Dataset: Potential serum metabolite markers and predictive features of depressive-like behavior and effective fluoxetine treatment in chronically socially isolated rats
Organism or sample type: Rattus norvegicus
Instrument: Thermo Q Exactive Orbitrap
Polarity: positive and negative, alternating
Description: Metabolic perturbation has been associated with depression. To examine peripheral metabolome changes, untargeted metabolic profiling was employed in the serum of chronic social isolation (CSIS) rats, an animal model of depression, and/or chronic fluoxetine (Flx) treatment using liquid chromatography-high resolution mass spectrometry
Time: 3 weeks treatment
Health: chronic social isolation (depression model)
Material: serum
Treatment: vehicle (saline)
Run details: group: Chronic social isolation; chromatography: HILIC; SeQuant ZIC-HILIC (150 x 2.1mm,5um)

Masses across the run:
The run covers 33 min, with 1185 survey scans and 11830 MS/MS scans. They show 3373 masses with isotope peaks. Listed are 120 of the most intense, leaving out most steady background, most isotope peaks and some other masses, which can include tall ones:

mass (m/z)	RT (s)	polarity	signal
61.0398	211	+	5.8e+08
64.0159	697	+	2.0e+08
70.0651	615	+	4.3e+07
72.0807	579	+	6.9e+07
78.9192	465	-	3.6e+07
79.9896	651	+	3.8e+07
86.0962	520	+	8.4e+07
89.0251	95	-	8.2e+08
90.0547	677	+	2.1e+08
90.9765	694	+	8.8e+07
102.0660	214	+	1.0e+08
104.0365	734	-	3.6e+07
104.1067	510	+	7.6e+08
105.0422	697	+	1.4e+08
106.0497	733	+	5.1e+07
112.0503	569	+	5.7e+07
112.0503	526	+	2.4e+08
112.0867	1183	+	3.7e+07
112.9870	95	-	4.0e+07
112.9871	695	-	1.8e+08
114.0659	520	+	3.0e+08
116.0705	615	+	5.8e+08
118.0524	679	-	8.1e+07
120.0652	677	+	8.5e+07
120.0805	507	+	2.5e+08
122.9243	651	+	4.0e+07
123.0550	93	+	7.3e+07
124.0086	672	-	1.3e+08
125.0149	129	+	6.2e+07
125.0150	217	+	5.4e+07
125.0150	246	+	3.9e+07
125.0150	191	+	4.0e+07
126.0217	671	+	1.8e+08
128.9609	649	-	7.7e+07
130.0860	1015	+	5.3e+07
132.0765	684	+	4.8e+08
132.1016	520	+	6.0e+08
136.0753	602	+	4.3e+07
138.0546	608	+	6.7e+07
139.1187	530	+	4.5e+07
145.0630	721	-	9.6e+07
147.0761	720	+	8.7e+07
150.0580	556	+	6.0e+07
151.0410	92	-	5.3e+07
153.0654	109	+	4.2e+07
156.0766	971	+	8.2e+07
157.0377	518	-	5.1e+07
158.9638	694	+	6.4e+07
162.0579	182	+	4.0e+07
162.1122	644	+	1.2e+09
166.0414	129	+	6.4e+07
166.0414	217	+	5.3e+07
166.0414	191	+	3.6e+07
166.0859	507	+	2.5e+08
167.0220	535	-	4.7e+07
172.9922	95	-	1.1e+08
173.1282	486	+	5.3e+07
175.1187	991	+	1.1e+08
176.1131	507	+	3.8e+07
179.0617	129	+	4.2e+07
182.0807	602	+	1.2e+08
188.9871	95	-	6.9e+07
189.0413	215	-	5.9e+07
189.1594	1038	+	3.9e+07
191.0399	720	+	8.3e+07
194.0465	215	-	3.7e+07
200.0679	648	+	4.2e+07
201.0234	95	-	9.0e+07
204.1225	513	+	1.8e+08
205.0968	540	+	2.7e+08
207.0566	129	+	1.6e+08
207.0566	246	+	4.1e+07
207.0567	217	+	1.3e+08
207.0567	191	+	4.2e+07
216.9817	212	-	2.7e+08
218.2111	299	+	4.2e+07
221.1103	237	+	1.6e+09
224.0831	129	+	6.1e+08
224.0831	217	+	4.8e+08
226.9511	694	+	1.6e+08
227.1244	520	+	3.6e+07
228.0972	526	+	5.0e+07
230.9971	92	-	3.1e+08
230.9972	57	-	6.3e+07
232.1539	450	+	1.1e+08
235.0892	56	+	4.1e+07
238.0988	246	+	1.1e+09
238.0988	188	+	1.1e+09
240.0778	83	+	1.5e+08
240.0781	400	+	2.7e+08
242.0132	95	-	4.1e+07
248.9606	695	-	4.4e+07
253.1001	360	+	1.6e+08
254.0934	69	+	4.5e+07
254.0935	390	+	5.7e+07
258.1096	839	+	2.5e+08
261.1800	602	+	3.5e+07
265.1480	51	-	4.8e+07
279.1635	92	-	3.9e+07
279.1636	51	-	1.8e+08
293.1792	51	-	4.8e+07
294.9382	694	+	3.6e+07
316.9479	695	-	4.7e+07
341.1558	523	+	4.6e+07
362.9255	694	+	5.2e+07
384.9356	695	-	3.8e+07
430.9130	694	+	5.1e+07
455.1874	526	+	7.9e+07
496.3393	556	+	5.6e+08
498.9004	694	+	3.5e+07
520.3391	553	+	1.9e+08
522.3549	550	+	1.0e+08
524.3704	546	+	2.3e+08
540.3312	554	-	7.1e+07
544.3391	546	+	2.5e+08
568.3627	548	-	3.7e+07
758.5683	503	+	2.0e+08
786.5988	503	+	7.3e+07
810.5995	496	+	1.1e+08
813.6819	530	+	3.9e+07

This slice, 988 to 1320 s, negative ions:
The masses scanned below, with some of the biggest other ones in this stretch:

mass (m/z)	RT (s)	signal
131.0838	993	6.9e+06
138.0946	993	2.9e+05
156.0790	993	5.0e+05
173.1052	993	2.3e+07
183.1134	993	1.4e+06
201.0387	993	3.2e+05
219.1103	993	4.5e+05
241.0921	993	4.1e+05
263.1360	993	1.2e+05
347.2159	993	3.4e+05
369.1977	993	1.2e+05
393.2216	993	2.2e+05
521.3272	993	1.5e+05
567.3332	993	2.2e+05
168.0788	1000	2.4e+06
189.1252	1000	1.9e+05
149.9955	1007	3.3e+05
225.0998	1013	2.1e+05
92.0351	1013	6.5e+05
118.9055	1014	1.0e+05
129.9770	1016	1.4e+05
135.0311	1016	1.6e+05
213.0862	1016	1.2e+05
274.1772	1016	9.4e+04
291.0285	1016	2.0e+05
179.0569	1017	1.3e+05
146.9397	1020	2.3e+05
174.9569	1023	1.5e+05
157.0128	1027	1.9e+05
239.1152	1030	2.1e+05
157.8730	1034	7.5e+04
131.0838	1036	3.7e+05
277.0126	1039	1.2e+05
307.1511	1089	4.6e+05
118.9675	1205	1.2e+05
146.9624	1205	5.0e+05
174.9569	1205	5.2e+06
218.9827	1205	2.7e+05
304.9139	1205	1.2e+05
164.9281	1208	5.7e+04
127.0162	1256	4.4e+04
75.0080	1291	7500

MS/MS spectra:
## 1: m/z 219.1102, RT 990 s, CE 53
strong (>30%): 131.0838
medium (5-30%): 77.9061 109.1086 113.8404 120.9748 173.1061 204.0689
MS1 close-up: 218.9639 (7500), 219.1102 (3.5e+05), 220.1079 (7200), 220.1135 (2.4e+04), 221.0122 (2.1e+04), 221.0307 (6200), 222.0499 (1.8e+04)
Best ion formula, uncertain: C7H15N4O4-. This scan alone may not settle the call.
Annotated peaks:
  131.0838 C5H11N2O2- loss of C2H4N2O2

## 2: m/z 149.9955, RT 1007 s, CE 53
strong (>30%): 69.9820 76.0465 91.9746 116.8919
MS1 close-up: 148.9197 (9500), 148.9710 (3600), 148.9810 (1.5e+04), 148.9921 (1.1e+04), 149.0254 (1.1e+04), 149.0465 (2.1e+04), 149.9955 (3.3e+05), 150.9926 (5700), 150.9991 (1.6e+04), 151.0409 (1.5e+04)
Likely inorganic or metal-containing ion.

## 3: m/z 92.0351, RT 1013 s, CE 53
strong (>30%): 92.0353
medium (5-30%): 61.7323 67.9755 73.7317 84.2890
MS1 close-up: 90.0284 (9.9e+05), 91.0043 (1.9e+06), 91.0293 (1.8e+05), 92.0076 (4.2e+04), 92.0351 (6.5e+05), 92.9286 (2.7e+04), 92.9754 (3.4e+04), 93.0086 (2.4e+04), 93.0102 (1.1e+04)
Best ion formula, uncertain: C2H6NO3-. This scan alone may not settle the call.

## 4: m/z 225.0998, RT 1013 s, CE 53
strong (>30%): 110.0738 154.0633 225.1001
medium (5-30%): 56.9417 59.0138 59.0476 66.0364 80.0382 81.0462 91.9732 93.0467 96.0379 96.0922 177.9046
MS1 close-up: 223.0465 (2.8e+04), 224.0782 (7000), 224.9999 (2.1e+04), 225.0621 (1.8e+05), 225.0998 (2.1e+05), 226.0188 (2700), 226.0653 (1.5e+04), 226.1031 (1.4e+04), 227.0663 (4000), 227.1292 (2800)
Likely Carnosine, NCCC(=O)NC(Cc1cnc[nH]1)C(=O)O (C9H14N4O3, [M-H]-). The spectrum may be mixed.
Annotated peaks:
  59.0138 C2H3O2- acetate or sugar cross-ring ion
  80.0382 C4H4N2-•
  81.0462 C4H5N2- (piece *Cc1cnc[nH]1)
  93.0467 C5H5N2- loss of C4H8N2O3
  154.0633 C6H8N3O2- (piece *NC(Cc1cnc[nH]1)C(=O)O)
  225.1001 C9H13N4O3- (precursor)
Chance of each structure for C9H14N4O3 [M-H]-:
  Carnosine, NCCC(=O)NC(Cc1cnc[nH]1)C(=O)O (84%)
  not listed (16%)

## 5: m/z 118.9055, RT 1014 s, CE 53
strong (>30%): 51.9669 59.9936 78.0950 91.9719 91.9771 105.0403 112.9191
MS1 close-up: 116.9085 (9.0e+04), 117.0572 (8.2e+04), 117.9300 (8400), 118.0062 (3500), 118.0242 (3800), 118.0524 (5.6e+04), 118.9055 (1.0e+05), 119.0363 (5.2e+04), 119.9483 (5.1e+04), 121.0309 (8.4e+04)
Likely inorganic or metal-containing ion.

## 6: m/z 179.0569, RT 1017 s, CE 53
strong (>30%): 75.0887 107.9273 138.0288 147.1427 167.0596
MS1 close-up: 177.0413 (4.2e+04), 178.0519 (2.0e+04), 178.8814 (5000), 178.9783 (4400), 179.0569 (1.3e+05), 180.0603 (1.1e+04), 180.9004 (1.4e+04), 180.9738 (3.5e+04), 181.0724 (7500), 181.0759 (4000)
Best ion formula, uncertain: C7H7N4O2-. Much of the strong signal is not assigned to this ion.

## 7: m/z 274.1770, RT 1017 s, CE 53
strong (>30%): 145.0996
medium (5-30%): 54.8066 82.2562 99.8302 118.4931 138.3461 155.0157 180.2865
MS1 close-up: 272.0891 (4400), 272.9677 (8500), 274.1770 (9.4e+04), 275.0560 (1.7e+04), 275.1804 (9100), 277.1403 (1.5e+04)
Best ion formula, uncertain: C12H24N3O4-. This scan alone may not settle the call. Much of the strong signal is not assigned to this ion.

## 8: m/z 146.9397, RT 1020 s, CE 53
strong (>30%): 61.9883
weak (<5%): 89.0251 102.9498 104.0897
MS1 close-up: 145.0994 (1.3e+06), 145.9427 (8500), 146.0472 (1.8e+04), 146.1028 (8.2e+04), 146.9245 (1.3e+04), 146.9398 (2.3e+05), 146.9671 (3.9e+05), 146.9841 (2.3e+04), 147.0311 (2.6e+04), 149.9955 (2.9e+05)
Likely inorganic or metal-containing ion. This scan alone may not settle the call. The spectrum may be mixed.

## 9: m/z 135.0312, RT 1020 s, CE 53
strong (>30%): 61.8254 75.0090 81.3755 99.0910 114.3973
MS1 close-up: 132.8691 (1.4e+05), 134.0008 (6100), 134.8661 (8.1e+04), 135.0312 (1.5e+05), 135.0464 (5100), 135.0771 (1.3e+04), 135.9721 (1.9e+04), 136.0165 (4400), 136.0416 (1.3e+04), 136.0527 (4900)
Best ion formula, uncertain: C5H3N4O-. This scan alone may not settle the call. Much of the strong signal is not assigned to this ion.

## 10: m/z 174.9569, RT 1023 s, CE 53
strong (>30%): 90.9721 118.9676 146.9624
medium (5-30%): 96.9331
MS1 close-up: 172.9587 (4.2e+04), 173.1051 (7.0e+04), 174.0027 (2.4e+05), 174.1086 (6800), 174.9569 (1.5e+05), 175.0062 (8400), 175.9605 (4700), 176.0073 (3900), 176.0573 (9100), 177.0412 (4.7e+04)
Likely inorganic or metal-containing ion. This scan alone may not settle the call.

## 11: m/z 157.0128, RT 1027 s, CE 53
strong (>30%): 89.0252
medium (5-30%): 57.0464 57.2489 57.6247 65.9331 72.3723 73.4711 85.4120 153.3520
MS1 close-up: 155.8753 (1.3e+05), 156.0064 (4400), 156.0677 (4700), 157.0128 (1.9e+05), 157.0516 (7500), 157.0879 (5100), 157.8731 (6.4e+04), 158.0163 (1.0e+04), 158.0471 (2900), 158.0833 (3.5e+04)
Best ion formula, uncertain: C5H2N4NaO-. Another ion of the same compound would help confirm this. Much of the strong signal is not assigned to this ion.

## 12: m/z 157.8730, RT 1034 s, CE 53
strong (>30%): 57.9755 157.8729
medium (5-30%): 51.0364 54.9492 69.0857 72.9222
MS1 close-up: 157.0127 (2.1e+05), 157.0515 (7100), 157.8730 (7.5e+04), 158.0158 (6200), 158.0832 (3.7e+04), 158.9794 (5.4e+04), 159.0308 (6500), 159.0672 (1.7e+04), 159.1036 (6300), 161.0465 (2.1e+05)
Likely inorganic or metal-containing ion.

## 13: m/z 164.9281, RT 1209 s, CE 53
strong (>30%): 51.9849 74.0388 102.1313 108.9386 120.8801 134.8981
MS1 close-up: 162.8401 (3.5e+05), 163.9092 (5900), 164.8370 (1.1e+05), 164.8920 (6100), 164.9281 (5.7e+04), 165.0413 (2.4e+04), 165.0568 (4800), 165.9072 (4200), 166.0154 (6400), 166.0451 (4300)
Likely inorganic or metal-containing ion. The spectrum may be mixed.

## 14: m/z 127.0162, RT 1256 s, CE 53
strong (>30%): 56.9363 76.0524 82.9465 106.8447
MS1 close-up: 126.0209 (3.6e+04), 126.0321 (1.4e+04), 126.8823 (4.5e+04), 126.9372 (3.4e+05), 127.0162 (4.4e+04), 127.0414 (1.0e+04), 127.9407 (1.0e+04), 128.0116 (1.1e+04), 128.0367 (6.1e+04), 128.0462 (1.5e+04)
Likely inorganic or metal-containing ion. The spectrum may be mixed.

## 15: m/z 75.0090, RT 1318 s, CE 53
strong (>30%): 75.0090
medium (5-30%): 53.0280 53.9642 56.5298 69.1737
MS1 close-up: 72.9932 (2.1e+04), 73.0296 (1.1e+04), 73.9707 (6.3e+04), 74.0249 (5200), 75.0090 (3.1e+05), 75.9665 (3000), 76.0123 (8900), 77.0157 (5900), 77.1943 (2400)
Ion formula C2H3O3-; adduct and structure open. This scan alone may not settle the call.

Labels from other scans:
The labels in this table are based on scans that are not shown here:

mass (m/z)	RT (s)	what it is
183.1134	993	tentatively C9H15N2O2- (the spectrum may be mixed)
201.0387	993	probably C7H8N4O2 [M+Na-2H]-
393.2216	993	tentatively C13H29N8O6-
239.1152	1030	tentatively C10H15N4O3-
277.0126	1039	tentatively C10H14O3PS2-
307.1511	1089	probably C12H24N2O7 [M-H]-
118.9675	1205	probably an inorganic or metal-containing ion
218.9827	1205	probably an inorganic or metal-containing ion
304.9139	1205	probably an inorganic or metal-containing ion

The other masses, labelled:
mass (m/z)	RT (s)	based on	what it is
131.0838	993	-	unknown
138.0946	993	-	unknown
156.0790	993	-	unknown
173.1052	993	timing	probably [M-H]- of the molecule that gives 219.1103 (tentatively C6H14N4O2)
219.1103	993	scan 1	tentatively C7H15N4O4-, which with 173.1052, 241.0921, 347.2159 and 369.1977 fits [M+HCOO]- of C6H14N4O2
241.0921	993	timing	probably [M-H+HCOONa]- of the molecule that gives 219.1103 (tentatively C6H14N4O2)
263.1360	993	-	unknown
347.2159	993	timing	probably [2M-H]- of the molecule that gives 219.1103 (tentatively C6H14N4O2)
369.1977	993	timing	probably [2M+Na-2H]- of the molecule that gives 219.1103 (tentatively C6H14N4O2)
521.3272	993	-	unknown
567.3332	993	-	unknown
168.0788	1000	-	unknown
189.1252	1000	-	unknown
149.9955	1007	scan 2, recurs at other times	probably an inorganic or metal-containing ion (perhaps background, or a peak's tail)
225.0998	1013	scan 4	likely Carnosine, C9H14N4O3 [M-H]- (the spectrum may be mixed)
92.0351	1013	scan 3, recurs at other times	tentatively C2H6NO3- (perhaps background, or a peak's tail)
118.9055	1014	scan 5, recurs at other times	probably an inorganic or metal-containing ion (perhaps background, or a peak's tail)
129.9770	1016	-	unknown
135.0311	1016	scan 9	tentatively C5H3N4O- (the spectrum may be mixed)
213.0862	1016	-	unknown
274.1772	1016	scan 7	tentatively C12H24N3O4- (the spectrum may be mixed)
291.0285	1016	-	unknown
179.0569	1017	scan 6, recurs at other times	tentatively C7H7N4O2- (the spectrum may be mixed) (perhaps background, or a peak's tail)
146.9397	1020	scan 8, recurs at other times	probably an inorganic or metal-containing ion (perhaps background, or a peak's tail)
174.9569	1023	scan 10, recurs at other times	probably an inorganic or metal-containing ion (perhaps background, or a peak's tail)
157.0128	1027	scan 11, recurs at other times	tentatively C5H2N4NaO- (the spectrum may be mixed) (perhaps background, or a peak's tail)
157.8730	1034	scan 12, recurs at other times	probably an inorganic or metal-containing ion (perhaps background, or a peak's tail)
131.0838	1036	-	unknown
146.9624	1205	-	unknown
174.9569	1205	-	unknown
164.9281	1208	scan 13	probably an inorganic or metal-containing ion
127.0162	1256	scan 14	probably an inorganic or metal-containing ion
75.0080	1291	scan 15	probably C2H3O3-

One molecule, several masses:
- At 993 s, 5 masses probably come from one molecule, C6H14N4O2: 219.1103 [M+HCOO]-, 173.1052 [M-H]-, 241.0921 [M-H+HCOONa]-, 347.2159 [2M-H]- and 369.1977 [2M+Na-2H]-.